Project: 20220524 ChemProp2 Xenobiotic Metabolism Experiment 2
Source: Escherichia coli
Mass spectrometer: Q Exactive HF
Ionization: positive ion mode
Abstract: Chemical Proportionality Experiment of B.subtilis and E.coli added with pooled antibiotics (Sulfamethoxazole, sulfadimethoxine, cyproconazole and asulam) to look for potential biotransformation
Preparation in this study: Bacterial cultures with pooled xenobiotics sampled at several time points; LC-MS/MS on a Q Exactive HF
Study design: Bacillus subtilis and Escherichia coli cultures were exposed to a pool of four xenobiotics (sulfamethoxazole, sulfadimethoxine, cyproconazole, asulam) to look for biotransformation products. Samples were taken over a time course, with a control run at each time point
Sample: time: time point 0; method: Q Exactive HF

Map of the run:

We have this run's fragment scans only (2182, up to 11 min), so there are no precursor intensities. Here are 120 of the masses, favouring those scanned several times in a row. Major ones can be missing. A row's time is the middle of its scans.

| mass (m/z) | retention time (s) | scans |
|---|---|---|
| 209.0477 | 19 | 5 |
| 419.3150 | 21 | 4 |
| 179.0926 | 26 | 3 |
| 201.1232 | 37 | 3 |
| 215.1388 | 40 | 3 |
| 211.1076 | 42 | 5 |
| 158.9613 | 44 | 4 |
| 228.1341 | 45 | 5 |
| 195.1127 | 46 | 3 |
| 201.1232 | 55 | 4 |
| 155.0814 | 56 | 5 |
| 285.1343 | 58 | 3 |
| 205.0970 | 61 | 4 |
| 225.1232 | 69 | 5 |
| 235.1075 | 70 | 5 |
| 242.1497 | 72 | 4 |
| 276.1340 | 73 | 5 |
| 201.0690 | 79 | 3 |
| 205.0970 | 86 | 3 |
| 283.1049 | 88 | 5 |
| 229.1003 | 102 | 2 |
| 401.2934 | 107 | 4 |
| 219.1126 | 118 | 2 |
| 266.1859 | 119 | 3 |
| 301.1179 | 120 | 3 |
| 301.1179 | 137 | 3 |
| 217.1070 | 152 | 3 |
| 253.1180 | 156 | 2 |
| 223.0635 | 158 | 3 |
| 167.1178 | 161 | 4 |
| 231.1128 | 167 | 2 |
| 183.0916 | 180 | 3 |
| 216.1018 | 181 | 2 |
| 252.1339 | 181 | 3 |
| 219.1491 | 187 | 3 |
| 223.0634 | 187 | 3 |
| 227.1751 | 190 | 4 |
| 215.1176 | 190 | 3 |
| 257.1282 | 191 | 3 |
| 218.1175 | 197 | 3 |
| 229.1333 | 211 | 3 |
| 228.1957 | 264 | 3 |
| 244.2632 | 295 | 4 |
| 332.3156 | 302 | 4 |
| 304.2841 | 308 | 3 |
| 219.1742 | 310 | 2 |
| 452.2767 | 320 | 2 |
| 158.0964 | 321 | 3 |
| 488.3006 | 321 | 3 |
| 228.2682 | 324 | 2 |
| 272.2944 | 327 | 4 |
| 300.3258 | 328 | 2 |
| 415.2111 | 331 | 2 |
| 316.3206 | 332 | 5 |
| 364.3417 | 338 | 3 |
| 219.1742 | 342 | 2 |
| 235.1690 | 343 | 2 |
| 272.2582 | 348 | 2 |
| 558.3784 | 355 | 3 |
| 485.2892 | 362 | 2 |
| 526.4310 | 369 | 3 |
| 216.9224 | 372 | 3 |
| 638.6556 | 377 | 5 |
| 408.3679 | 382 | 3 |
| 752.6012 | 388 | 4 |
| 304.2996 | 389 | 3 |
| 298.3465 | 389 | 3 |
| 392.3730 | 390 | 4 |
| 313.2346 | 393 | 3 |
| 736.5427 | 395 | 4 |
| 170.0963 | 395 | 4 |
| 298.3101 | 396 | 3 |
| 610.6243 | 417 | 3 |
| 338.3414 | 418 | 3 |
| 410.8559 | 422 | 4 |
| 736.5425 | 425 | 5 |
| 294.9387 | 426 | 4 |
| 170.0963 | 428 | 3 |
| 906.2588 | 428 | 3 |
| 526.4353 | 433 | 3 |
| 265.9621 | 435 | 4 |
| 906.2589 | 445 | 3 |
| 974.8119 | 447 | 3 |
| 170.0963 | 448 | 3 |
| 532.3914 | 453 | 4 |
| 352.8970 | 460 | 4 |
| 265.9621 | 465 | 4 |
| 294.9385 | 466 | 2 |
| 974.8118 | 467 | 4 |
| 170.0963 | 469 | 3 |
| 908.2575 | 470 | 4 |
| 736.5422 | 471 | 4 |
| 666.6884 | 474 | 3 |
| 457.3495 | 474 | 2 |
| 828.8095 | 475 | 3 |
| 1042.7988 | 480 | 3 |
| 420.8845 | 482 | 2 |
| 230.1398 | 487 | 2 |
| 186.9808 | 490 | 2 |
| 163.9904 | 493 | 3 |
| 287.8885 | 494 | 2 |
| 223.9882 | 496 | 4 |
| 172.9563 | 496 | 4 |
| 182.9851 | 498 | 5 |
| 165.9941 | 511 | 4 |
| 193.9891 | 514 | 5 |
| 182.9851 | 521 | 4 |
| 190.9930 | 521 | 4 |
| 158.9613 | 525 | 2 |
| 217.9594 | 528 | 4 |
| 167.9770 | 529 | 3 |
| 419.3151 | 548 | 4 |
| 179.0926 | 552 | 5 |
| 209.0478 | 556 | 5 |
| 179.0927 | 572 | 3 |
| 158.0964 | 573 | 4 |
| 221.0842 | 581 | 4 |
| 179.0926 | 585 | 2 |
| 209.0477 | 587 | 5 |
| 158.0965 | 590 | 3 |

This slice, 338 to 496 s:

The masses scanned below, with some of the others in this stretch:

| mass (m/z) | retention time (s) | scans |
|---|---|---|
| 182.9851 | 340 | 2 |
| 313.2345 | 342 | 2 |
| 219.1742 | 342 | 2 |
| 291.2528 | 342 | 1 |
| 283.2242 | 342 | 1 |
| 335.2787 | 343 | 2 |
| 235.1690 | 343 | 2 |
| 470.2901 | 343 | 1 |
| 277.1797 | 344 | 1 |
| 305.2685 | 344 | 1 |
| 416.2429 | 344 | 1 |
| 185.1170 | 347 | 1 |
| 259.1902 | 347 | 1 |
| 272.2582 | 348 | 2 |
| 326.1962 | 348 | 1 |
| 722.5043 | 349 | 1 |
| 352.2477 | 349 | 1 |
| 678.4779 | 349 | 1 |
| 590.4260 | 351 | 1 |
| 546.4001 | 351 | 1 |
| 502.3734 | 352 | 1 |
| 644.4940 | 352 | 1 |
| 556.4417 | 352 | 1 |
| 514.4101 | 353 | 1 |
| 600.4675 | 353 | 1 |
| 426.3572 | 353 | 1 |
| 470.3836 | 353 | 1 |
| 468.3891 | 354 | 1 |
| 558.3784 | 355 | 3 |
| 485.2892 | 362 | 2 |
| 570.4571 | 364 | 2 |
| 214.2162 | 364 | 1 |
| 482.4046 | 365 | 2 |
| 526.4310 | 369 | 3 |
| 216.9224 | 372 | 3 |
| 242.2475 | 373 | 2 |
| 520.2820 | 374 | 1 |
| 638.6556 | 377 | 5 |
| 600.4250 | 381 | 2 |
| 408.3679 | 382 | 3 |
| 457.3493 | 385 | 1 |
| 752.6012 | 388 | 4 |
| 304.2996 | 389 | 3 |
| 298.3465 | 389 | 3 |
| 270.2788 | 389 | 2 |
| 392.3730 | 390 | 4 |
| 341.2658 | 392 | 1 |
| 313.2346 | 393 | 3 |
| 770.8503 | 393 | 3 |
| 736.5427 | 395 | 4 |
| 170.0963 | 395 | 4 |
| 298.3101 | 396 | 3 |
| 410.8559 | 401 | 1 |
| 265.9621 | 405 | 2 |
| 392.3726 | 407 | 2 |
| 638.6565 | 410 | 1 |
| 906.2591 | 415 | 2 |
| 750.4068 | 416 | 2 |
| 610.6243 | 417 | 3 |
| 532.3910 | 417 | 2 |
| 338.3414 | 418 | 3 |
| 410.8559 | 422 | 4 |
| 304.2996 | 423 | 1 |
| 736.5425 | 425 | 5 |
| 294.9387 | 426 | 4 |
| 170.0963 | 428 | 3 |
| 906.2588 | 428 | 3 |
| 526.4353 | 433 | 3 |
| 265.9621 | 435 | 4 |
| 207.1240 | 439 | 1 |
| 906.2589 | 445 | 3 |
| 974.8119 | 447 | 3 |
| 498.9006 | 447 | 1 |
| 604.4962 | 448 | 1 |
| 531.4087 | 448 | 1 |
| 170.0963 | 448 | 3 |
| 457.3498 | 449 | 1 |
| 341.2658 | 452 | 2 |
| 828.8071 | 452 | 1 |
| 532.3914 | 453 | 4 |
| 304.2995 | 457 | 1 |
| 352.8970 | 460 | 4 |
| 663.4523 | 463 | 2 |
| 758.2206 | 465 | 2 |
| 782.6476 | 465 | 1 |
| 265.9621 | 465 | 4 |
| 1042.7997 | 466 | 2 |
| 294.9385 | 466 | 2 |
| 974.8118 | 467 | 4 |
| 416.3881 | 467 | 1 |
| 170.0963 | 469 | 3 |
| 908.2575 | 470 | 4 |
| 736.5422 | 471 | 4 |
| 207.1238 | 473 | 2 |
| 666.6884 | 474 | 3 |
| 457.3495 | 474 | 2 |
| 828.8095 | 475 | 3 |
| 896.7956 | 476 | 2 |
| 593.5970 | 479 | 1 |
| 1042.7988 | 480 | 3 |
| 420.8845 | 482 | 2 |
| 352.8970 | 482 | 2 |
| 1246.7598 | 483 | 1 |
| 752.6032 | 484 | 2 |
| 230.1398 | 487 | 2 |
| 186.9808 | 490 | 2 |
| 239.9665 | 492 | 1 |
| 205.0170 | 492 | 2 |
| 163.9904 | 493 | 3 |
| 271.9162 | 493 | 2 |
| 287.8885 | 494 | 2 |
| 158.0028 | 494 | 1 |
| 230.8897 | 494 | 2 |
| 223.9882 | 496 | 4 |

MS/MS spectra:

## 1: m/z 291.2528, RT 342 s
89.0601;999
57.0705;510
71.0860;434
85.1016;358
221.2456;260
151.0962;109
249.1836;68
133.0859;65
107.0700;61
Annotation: [M+H]+ of C16H34O4; a weak lead is 2-[2-(2-decoxyethoxy)ethoxy]ethanol, CCCCCCCCCCOCCOCCOCCO or something close to it.
Assigned peaks: 151.0962 C6H15O4+ | 107.0700 C4H11O3+ | 85.1016 C6H13+ | 71.0860 C5H11+ | 57.0705 C4H9+

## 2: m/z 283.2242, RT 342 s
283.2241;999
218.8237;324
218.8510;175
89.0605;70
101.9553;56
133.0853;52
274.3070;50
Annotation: Tentative composition C15H32NaO3+. A better scan would help confirm this.

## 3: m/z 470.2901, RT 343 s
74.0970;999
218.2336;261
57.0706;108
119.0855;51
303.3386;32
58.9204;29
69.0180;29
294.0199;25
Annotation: By mass alone: 119.0855 C9H11+, 74.0970 C4H12N+.

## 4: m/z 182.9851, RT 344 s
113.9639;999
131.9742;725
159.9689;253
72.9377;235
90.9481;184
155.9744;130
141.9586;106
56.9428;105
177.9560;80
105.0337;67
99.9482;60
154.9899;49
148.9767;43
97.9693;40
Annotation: Likely inorganic or metal-containing ion.

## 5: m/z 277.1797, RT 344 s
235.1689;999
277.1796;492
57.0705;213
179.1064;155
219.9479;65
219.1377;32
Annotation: [M+H]+ of C17H24O3; a weak lead is (2,6-ditert-butyl-4-formylphenyl) acetate, CC(=O)Oc1c(C(C)(C)C)cc(C=O)cc1C(C)(C)C or something close to it.
Structure candidates for C17H24O3 [M+H]+, most likely first: (2,6-ditert-butyl-4-formylphenyl) acetate, CC(=O)Oc1c(C(C)(C)C)cc(C=O)cc1C(C)(C)C: 31% | (2,4-ditert-butyl-6-formylphenyl) acetate, CC(=O)Oc1c(C=O)cc(C(C)(C)C)cc1C(C)(C)C: 5% | (3,6-ditert-butyl-2-formylphenyl) acetate, CC(=O)Oc1c(C(C)(C)C)ccc(C(C)(C)C)c1C=O: 3% | CC(=O)OC=C1C=C(C(C)(C)C)C(=O)C(C(C)(C)C)=C1: 3% | other: 58%
Assigned peaks: 277.1796 C17H25O3+ precursor | 235.1689 C15H23O2+ (C2H2O lost) | 179.1064 C11H15O2+ (C6H10O lost) | 57.0705 C4H9+

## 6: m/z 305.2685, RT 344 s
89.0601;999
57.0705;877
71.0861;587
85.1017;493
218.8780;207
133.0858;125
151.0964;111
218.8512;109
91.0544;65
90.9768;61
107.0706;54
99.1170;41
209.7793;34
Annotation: [M+H]+ of C17H36O4; a weak lead is 2-[2-(2-undecoxyethoxy)ethoxy]ethanol, CCCCCCCCCCCOCCOCCOCCO or something close to it. Class: Organooxygen compounds.
Assigned peaks: 151.0964 C6H15O4+ | 107.0706 C4H11O3+ | 99.1170 C7H15+ | 91.0544 C7H7+ | 85.1017 C6H13+ | 71.0861 C5H11+ | 57.0705 C4H9+

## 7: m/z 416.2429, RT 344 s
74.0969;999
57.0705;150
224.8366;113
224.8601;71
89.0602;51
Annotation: By mass alone: 89.0602 C4H9O2+, 74.0969 C4H12N+. Formula candidates: C24H34NO5+, score 0.43.

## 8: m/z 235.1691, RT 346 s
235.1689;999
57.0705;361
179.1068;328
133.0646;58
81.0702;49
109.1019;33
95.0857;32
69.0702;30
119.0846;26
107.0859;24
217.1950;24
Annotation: [M+H]+ of C15H22O2, probably 3,5-Ditert-butyl-4-hydroxybenzaldehyde, CC(C)(C)c1cc(C=O)cc(C(C)(C)C)c1O.
Structure candidates for C15H22O2 [M+H]+, most likely first: 3,5-Ditert-butyl-4-hydroxybenzaldehyde, CC(C)(C)c1cc(C=O)cc(C(C)(C)C)c1O: 85% | 3,5-Di-tert-butylsalicylaldehyde, CC(C)(C)c1cc(C=O)c(O)c(C(C)(C)C)c1: 6% | other: 9%
Assigned peaks: 235.1689 C15H23O2+ precursor | 179.1068 C11H15O2+ (C4H8 lost) | 133.0646 C9H9O+ | 109.1019 C8H13+ | 107.0859 C8H11+ | 95.0857 C7H11+ | 81.0702 C6H9+ | 69.0702 C5H9+ | 57.0705 C4H9+

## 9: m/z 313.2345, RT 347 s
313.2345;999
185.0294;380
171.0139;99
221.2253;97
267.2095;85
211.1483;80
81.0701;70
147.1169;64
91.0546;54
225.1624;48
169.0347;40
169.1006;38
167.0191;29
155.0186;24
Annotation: Elutes with scan 1, and the two masses fit one molecule, C16H34O4, as [M+H]+ there and [M+Na]+ here. That would make the ion C16H34NaO4+.

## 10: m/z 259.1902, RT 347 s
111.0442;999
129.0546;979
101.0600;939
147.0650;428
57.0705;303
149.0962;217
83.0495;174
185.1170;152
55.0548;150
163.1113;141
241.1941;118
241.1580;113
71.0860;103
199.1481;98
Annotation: [M+H]+ of C14H26O4; probably Mono(2-ethylhexyl) adipate, CCCCC(CC)COC(=O)CCCCC(=O)O or a near isomer. Class: Fatty Acyls.
Structure candidates for C14H26O4 [M+H]+, most likely first: Mono(2-ethylhexyl) adipate, CCCCC(CC)COC(=O)CCCCC(=O)O: 39% | Diisobutyl adipate, CC(C)COC(=O)CCCCC(=O)OCC(C)C: 4% | other: 57%
Assigned peaks: 185.1170 C10H17O3+ (C4H10O lost) | 163.1113 C11H15O+ | 147.0650 C6H11O4+ | 129.0546 C6H9O3+ | 111.0442 C6H7O2+ | 101.0600 C5H9O2+ | 83.0495 C5H7O+ | 71.0860 C5H11+ | 57.0705 C4H9+ | 55.0548 C4H7+

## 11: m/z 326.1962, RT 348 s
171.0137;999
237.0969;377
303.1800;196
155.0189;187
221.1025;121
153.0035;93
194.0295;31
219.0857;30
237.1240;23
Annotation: Tentative composition C17H28NO5+. The call may need more than this one scan. Some main peaks are unassigned, so the spectrum may be mixed.

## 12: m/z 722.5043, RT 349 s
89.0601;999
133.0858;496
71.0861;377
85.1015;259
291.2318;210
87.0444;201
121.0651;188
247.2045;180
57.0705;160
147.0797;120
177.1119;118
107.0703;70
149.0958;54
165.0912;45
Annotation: [M+NH4]+ of C37H68O12; a weak lead is CCCCCCCCCc1ccc(OCCOCCOCCOCCOCCOCCOCCOCCOCCOCCOCCO)cc1 or something close to it.
Structure candidates for C37H68O12 [M+NH4]+, most likely first: CCCCCCCCCc1ccc(OCCOCCOCCOCCOCCOCCOCCOCCOCCOCCOCCO)cc1: 37% | CCCCCCC(C)(C)c1ccc(OCCOCCOCCOCCOCCOCCOCCOCCOCCOCCOCCO)cc1: 11% | CCC(C)CCC(CC)c1ccc(OCCOCCOCCOCCOCCOCCOCCOCCOCCOCCOCCO)cc1: 6% | other: 46%
Assigned peaks: 291.2318 C19H31O2+ | 177.1119 C8H17O4+ | 165.0912 C10H13O2+ | 149.0958 C10H13O+ | 147.0797 C10H11O+ | 133.0858 C6H13O3+ | 121.0651 C8H9O+ | 107.0703 C4H11O3+ | 89.0601 C4H9O2+ | 87.0444 C4H7O2+ | 85.1015 C6H13+ | 71.0861 C5H11+ | 57.0705 C4H9+

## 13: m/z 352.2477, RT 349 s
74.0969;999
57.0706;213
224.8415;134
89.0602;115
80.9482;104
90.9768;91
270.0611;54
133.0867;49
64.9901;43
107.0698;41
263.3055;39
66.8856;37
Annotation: Tentative composition C20H34NO4+.
Assigned peaks: 107.0698 C4H11O3+ | 74.0969 C4H12N+ | 57.0706 C4H9+

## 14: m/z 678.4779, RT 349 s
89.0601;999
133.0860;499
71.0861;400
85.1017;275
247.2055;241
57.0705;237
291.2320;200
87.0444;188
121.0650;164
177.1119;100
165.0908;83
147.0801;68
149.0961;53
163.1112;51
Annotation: Likely formula C35H64O11 ([M+NH4]+, ion C35H68NO11+).
Structure candidates for C35H64O11 [M+NH4]+, most likely first: CCCCCCCCCc1ccc(OCCOCCOCCOCCOCCOCCOCCOCCOCCOCCO)cc1: 29% | CCCCCCC(C)(C)c1ccc(OCCOCCOCCOCCOCCOCCOCCOCCOCCOCCO)cc1: 14% | CC(C)C(C)CC(C)(C)c1ccc(OCCOCCOCCOCCOCCOCCOCCOCCOCCOCCO)cc1: 6% | CC(C)CCCCCCc1ccc(OCCOCCOCCOCCOCCOCCOCCOCCOCCOCCO)cc1: 3% | other: 48%
Assigned peaks: 291.2320 C19H31O2+ | 247.2055 C17H27O+ | 177.1119 C8H17O4+ | 165.0908 C10H13O2+ | 163.1112 C11H15O+ | 149.0961 C10H13O+ | 147.0801 C10H11O+ | 133.0860 C6H13O3+ | 121.0650 C8H9O+ | 89.0601 C4H9O2+ | 87.0444 C4H7O2+ | 85.1017 C6H13+ | 71.0861 C5H11+ | 57.0705 C4H9+

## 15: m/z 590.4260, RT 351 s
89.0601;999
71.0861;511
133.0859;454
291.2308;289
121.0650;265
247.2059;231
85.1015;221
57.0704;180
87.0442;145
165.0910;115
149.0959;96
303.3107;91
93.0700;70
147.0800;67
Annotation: [M+NH4]+ of C31H56O9; a weak lead is CCCCCCCCCc1ccc(OCCOCCOCCOCCOCCOCCOCCOCCO)cc1 or something close to it.
Structure candidates for C31H56O9 [M+NH4]+, most likely first: CCCCCCCCCc1ccc(OCCOCCOCCOCCOCCOCCOCCOCCO)cc1: 42% | CCCCCCC(C)(C)c1ccc(OCCOCCOCCOCCOCCOCCOCCOCCO)cc1: 7% | CCC(C)CCC(CC)c1ccc(OCCOCCOCCOCCOCCOCCOCCOCCO)cc1: 3% | other: 48%
Assigned peaks: 247.2059 C17H27O+ | 165.0910 C10H13O2+ | 149.0959 C10H13O+ | 147.0800 C10H11O+ | 121.0650 C8H9O+ | 93.0700 C7H9+ | 87.0442 C4H7O2+ | 85.1015 C6H13+ | 71.0861 C5H11+ | 57.0704 C4H9+

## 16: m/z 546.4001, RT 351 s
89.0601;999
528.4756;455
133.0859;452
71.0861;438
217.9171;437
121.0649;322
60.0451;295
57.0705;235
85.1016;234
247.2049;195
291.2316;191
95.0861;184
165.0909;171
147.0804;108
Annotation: Tentative composition C29H56NO8+.
Assigned peaks: 291.2316 C19H31O2+ | 247.2049 C17H27O+ | 165.0909 C10H13O2+ | 147.0804 C10H11O+ | 121.0649 C8H9O+ | 95.0861 C7H11+ | 85.1016 C6H13+ | 71.0861 C5H11+ | 57.0705 C4H9+

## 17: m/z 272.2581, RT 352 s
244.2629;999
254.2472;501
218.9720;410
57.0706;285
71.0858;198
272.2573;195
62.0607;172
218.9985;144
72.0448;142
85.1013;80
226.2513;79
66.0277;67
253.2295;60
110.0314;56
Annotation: Likely formula C16H33NO2 ([M+H]+, ion C16H34NO2+).
Assigned peaks: 272.2573 C16H34NO2+ precursor | 254.2472 C16H32NO+ (H2O lost) | 244.2629 C15H34NO+ (CO lost) | 85.1013 C6H13+ | 72.0448 C3H6NO+ | 71.0858 C5H11+ | 62.0607 C2H8NO+ | 57.0706 C4H9+

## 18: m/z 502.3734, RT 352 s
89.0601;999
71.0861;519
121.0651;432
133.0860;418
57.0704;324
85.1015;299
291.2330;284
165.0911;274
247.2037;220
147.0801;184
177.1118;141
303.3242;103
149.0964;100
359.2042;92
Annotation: Likely formula C27H48O7 ([M+NH4]+, ion C27H52NO7+). Class: Benzene and substituted derivatives.
Structure candidates for C27H48O7 [M+NH4]+, most likely first: CCCCCCC(C)(C)c1ccc(OCCOCCOCCOCCOCCOCCO)cc1: 21% | CCCCCCCCCc1ccc(OCCOCCOCCOCCOCCOCCO)cc1: 14% | other: 65%
Assigned peaks: 165.0911 C10H13O2+ | 149.0964 C10H13O+ | 147.0801 C10H11O+ | 121.0651 C8H9O+ | 85.1015 C6H13+ | 71.0861 C5H11+ | 57.0704 C4H9+

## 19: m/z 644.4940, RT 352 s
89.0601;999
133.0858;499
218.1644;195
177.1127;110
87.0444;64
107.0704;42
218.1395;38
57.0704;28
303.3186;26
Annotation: Likely formula C32H66O11 ([M+NH4]+, ion C32H70NO11+). Class: Organooxygen compounds.
Structure candidates for C32H66O11 [M+NH4]+, most likely first: CCCCCCCCCCCCOCCOCCOCCOCCOCCOCCOCCOCCOCCOCCO: 37% | CC(C)CC(C)CC(CC(C)C)OCCOCCOCCOCCOCCOCCOCCOCCOCCOCCO: 6% | CCCCCCCCCCC(C)OCCOCCOCCOCCOCCOCCOCCOCCOCCOCCO (in silico): 4% | other: 53%
Assigned peaks: 177.1127 C8H17O4+ | 133.0858 C6H13O3+ | 107.0704 C4H11O3+ | 89.0601 C4H9O2+ | 87.0444 C4H7O2+

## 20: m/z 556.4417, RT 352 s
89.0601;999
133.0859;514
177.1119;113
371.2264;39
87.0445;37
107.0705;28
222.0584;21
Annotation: [M+NH4]+ of C28H58O9; probably Octaethylene glycol monododecyl ether, CCCCCCCCCCCCOCCOCCOCCOCCOCCOCCOCCOCCO or a near isomer. Class: Organooxygen compounds.
Assigned peaks: 177.1119 C8H17O4+ | 133.0859 C6H13O3+ | 89.0601 C4H9O2+

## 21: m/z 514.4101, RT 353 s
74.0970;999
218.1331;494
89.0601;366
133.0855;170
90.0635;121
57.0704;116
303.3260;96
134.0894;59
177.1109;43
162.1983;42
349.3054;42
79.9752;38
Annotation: By mass alone: 133.0855 C6H13O3+, 89.0601 C4H9O2+, 74.0970 C4H12N+, 57.0704 C4H9+. Possible markers: 133.0855 (polyethylene glycol unit), 89.0601 (polyethylene glycol unit).

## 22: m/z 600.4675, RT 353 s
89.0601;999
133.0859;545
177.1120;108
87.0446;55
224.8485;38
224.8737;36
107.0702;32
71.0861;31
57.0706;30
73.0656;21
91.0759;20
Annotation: [M+NH4]+ of C30H62O10; probably Polidocanol, CCCCCCCCCCCCOCCOCCOCCOCCOCCOCCOCCOCCOCCO or a near isomer.
Assigned peaks: 177.1120 C8H17O4+ | 133.0859 C6H13O3+ | 89.0601 C4H9O2+ | 87.0446 C4H7O2+

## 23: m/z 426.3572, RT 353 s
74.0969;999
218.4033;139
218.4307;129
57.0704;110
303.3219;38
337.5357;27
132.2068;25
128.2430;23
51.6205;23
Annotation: Tentative composition C25H48NO4+.
Assigned peaks: 74.0969 C4H12N+ | 57.0704 C4H9+

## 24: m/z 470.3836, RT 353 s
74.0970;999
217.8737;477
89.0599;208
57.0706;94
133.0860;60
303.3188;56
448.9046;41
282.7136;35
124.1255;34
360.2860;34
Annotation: Tentative composition C27H52NO5+.
Assigned peaks: 74.0970 C4H12N+ | 57.0706 C4H9+

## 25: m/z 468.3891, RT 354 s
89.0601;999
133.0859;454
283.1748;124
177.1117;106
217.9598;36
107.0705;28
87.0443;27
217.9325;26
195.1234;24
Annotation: Likely formula C24H50O7 ([M+NH4]+, ion C24H54NO7+). Class: Organooxygen compounds.
Structure candidates for C24H50O7 [M+NH4]+, most likely first: Hexaethylene glycol monododecyl ether, CCCCCCCCCCCCOCCOCCOCCOCCOCCOCCO: 15% | CCCCCCCCCCC(C)OCCOCCOCCOCCOCCOCCO (in silico): 5% | CCCCCCCC(CCCC)OCCOCCOCCOCCOCCOCCO: 4% | other: 76%
Assigned peaks: 283.1748 C12H27O7+

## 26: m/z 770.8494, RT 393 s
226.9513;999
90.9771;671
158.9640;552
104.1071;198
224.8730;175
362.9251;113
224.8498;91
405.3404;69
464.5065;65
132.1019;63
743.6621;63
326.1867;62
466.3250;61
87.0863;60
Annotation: By mass alone: 132.1019 C6H14NO2+, 104.1071 C5H14NO+. Possible markers: 104.1071 (choline).

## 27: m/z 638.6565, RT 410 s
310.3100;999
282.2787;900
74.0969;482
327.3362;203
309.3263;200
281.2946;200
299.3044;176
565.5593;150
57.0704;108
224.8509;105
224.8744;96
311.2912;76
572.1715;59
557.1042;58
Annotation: By mass alone: 74.0969 C4H12N+, 57.0704 C4H9+. Formula candidates: C40H84N3O2+, score 0.14.

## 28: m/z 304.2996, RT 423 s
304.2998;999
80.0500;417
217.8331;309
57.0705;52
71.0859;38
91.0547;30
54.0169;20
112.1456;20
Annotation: [M]+ of C21H38N: Cetylpyridinium, CCCCCCCCCCCCCCCC[n+]1ccccc1, or an isomer much like it.
Assigned peaks: 304.2998 C21H38N+ precursor | 91.0547 C7H7+ | 80.0500 C5H6N+ | 71.0859 C5H11+ | 57.0705 C4H9+

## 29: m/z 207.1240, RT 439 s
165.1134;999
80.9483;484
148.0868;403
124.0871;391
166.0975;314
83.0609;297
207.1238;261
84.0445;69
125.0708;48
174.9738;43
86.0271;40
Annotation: Composition C10H15N4O+; not identified further.
Assigned peaks: 207.1238 C10H15N4O+ precursor | 166.0975 C8H12N3O+ (C2H3N lost) | 165.1134 C8H13N4+ (C2H2O lost) | 148.0868 C8H10N3+ (C2H5NO lost) | 125.0708 C6H9N2O+ (C4H6N2 lost) | 124.0871 C6H10N3+ (C4H5NO lost) | 84.0445 C4H6NO+ | 83.0609 C4H7N2+

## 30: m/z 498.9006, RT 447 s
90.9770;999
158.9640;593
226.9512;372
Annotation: Likely salt cluster ion.

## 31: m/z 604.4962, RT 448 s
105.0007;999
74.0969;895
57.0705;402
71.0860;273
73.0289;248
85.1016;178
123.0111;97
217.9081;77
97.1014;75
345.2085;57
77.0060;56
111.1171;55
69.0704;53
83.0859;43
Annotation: Tentative composition C34H70NO5S+.
Assigned peaks: 123.0111 C3H7O3S+ | 111.1171 C8H15+ | 105.0007 C3H5O2S+ | 97.1014 C7H13+ | 85.1016 C6H13+ | 83.0859 C6H11+ | 77.0060 C2H5OS+ | 73.0289 C3H5O2+ | 71.0860 C5H11+ | 69.0704 C5H9+ | 57.0705 C4H9+

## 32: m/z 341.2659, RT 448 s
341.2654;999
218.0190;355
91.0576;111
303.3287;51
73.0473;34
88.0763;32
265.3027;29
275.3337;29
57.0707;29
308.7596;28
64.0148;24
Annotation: Composition C18H38NaO4+; not identified further. This ion alone may not settle the call.

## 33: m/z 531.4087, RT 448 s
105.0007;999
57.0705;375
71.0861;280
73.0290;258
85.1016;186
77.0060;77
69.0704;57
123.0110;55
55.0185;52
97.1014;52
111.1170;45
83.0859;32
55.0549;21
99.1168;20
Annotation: [M+H]+ of C30H58O5S; probably CCCCCCCCCCCCOC(=O)CCSCCC(=O)OCCCCCCC(O)CCCCC or a near isomer.
Assigned peaks: 123.0110 C3H7O3S+ | 111.1170 C8H15+ | 105.0007 C3H5O2S+ | 97.1014 C7H13+ | 85.1016 C6H13+ | 77.0060 C2H5OS+ | 73.0290 C3H5O2+ | 71.0861 C5H11+ | 69.0704 C5H9+ | 57.0705 C4H9+ | 55.0185 C3H3O+

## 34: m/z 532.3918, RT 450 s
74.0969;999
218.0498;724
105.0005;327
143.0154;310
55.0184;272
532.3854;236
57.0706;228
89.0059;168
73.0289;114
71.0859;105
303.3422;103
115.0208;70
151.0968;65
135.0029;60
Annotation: By mass alone: 151.0968 C6H15O4+, 74.0969 C4H12N+, 73.0289 C3H5O2+, 71.0859 C5H11+, 55.0184 C3H3O+.

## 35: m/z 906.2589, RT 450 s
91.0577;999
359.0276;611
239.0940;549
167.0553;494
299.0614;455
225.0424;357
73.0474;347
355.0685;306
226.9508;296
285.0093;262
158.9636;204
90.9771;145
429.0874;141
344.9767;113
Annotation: Likely siloxane background ion.

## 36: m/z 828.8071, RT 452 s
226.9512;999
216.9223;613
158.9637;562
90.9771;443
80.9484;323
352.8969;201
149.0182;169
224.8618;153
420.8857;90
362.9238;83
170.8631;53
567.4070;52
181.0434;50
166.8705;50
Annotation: Reads as salt cluster ion (C11H11O22ClNa13+).

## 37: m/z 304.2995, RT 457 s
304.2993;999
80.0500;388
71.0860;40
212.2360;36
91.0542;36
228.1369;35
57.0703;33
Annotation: [M]+ of C21H38N; a weak lead is Benzododecinium, CCCCCCCCCCCC[N+](C)(C)Cc1ccccc1 or something close to it.
Assigned peaks: 304.2993 C21H38N+ precursor | 91.0542 C7H7+ | 80.0500 C5H6N+ | 71.0860 C5H11+ | 57.0703 C4H9+

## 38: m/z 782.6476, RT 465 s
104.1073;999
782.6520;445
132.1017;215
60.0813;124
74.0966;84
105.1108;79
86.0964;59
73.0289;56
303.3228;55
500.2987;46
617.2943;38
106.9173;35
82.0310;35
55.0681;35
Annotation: By mass alone: 132.1017 C6H14NO2+, 104.1073 C5H14NO+, 86.0964 C5H12N+, 74.0966 C4H12N+, 73.0289 C3H5O2+, 60.0813 C3H10N+. Possible markers: 104.1073 (choline).

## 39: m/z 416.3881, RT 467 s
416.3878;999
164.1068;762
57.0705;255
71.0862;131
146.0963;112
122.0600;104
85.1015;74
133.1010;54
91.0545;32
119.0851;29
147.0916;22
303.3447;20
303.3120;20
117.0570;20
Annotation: Likely formula C28H49NO ([M+H]+, ion C28H50NO+).
Assigned peaks: 416.3878 C28H50NO+ precursor | 164.1068 C10H14NO+ | 146.0963 C10H12N+ | 133.1010 C10H13+ | 122.0600 C7H8NO+ | 91.0545 C7H7+ | 85.1015 C6H13+ | 71.0862 C5H11+ | 57.0705 C4H9+

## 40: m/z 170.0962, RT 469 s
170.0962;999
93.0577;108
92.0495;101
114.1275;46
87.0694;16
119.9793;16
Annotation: Composition C12H12N+; not identified further.
Assigned peaks: 170.0962 C12H12N+ precursor | 93.0577 C6H7N+• | 92.0495 C6H6N+ (C6H6 lost)

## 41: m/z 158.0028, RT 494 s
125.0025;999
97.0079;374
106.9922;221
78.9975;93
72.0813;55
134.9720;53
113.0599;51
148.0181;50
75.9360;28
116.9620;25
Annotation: No annotation.

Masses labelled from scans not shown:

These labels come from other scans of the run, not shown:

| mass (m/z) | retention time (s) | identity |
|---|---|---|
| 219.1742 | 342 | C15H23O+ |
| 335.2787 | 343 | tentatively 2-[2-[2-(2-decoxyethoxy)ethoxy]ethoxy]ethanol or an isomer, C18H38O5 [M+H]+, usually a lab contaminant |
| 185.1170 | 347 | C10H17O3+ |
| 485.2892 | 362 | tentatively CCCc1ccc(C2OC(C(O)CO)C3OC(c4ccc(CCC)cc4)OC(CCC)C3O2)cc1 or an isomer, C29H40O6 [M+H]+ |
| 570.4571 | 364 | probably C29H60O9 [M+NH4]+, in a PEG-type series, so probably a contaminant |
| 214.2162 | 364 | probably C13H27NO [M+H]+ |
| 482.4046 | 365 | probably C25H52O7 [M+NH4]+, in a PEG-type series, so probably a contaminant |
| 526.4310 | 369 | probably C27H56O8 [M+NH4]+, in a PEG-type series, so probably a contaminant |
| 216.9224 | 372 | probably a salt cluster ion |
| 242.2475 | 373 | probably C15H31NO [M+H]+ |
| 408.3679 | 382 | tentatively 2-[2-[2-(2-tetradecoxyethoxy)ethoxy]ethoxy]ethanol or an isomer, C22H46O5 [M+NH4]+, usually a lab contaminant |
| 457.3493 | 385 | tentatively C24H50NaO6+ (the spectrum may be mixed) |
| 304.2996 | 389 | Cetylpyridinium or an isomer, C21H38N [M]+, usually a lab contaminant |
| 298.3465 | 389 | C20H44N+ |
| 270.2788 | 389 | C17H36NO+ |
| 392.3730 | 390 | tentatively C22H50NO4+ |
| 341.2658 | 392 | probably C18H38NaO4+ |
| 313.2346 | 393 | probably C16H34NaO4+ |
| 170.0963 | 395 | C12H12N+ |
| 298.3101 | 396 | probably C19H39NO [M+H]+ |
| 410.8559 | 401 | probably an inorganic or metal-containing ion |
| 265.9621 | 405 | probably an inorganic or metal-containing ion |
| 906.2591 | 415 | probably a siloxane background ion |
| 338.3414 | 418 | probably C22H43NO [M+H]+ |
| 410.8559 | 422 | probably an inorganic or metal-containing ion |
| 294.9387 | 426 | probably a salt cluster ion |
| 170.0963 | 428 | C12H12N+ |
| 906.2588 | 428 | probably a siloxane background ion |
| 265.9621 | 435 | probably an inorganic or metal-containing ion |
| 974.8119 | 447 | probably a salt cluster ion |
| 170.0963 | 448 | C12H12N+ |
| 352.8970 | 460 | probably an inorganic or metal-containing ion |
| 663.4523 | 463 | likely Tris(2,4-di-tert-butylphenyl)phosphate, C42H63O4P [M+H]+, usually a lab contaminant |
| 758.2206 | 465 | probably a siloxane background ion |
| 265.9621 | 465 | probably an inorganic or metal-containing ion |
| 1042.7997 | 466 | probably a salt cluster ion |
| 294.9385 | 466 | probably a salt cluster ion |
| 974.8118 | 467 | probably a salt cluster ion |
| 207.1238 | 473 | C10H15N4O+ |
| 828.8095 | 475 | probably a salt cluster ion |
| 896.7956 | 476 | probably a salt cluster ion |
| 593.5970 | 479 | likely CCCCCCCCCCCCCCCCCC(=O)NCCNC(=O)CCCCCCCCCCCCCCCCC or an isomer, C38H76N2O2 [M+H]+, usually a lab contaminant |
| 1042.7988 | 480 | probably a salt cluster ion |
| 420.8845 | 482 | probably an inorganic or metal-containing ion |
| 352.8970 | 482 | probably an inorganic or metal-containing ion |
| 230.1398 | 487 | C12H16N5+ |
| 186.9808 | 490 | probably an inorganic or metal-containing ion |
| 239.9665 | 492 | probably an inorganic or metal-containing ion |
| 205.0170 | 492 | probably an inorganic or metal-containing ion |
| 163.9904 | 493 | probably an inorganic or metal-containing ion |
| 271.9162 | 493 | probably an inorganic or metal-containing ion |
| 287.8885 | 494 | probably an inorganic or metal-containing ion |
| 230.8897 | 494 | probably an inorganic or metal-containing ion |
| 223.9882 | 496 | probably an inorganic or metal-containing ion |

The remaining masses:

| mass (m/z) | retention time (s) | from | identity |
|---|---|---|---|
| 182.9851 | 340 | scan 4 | probably an inorganic or metal-containing ion |
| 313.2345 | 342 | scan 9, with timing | probably [M+Na]+ of the molecule that gives 291.2528 (tentatively 2-[2-(2-decoxyethoxy)ethoxy]ethanol or an isomer), usually a lab contaminant |
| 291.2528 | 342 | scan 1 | tentatively 2-[2-(2-decoxyethoxy)ethoxy]ethanol or an isomer, C16H34O4 [M+H]+, usually a lab contaminant |
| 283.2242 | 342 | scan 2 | tentatively C15H32NaO3+ |
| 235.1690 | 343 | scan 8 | likely 3,5-Ditert-butyl-4-hydroxybenzaldehyde, C15H22O2 [M+H]+, usually a lab contaminant |
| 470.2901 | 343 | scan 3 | unknown |
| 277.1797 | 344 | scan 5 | tentatively (2,6-ditert-butyl-4-formylphenyl) acetate or an isomer, C17H24O3 [M+H]+, usually a lab contaminant |
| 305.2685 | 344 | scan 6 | tentatively 2-[2-(2-undecoxyethoxy)ethoxy]ethanol or an isomer, C17H36O4 [M+H]+, usually a lab contaminant |
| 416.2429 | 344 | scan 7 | unknown |
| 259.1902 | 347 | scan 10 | likely Mono(2-ethylhexyl) adipate or an isomer, C14H26O4 [M+H]+, usually a lab contaminant |
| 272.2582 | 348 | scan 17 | probably C16H33NO2 [M+H]+ |
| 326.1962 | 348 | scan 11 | tentatively C17H28NO5+ (the spectrum may be mixed) |
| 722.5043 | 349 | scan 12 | tentatively CCCCCCCCCc1ccc(OCCOCCOCCOCCOCCOCCOCCOCCOCCOCCOCCO)cc1 or an isomer, C37H68O12 [M+NH4]+, usually a lab contaminant |
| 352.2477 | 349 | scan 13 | tentatively C20H34NO4+ |
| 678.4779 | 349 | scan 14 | probably C35H64O11 [M+NH4]+, in a PEG-type series, so probably a contaminant |
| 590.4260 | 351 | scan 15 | tentatively CCCCCCCCCc1ccc(OCCOCCOCCOCCOCCOCCOCCOCCO)cc1 or an isomer, C31H56O9 [M+NH4]+, usually a lab contaminant |
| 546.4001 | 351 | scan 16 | tentatively C29H56NO8+, in a PEG-type series, so probably a contaminant |
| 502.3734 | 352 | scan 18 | probably C27H48O7 [M+NH4]+, in a PEG-type series, so probably a contaminant |
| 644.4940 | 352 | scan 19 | probably C32H66O11 [M+NH4]+, in a PEG-type series, so probably a contaminant |
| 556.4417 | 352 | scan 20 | likely Octaethylene glycol monododecyl ether or an isomer, C28H58O9 [M+NH4]+, usually a lab contaminant |
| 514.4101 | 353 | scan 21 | unknown |
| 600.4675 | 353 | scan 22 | likely Polidocanol or an isomer, C30H62O10 [M+NH4]+, usually a lab contaminant |
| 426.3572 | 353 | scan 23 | tentatively C25H48NO4+ |
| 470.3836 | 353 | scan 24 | tentatively C27H52NO5+ |
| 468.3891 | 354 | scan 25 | probably C24H50O7 [M+NH4]+, in a PEG-type series, so probably a contaminant |
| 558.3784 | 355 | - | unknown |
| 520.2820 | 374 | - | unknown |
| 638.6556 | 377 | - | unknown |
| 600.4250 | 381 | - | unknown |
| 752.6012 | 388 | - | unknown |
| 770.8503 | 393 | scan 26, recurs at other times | unknown (perhaps background, or a peak's tail) |
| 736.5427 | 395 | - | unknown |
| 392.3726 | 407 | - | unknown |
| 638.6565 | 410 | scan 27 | unknown |
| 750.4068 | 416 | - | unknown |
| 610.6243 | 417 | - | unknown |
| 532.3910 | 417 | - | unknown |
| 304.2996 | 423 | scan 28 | Cetylpyridinium or an isomer, C21H38N [M]+, usually a lab contaminant |
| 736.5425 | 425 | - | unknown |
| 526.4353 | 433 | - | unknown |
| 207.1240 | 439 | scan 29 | C10H15N4O+ |
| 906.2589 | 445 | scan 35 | probably a siloxane background ion |
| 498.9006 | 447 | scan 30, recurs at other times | probably a salt cluster ion (perhaps background, or a peak's tail) |
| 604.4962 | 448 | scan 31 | tentatively C34H70NO5S+ |
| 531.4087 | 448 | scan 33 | likely CCCCCCCCCCCCOC(=O)CCSCCC(=O)OCCCCCCC(O)CCCCC or an isomer, C30H58O5S [M+H]+, usually a lab contaminant |
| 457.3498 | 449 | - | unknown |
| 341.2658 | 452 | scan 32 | probably C18H38NaO4+ |
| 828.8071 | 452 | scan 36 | probably a salt cluster ion |
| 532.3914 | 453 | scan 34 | unknown |
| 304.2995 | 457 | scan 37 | tentatively Benzododecinium or an isomer, C21H38N [M]+, usually a lab contaminant |
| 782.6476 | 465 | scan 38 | unknown |
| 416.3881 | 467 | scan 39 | probably C28H49NO [M+H]+ |
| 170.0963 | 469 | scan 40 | C12H12N+ |
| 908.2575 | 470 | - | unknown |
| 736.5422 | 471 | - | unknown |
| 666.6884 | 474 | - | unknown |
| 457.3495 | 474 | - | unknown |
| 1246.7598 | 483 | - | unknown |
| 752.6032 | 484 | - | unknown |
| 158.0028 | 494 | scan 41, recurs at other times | unknown (perhaps background, or a peak's tail) |

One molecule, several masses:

- At 342 s, 2 masses probably come from one molecule, tentatively 2-[2-(2-decoxyethoxy)ethoxy]ethanol or an isomer (C16H34O4), usually a lab contaminant: 291.2528 [M+H]+ and 313.2345 [M+Na]+.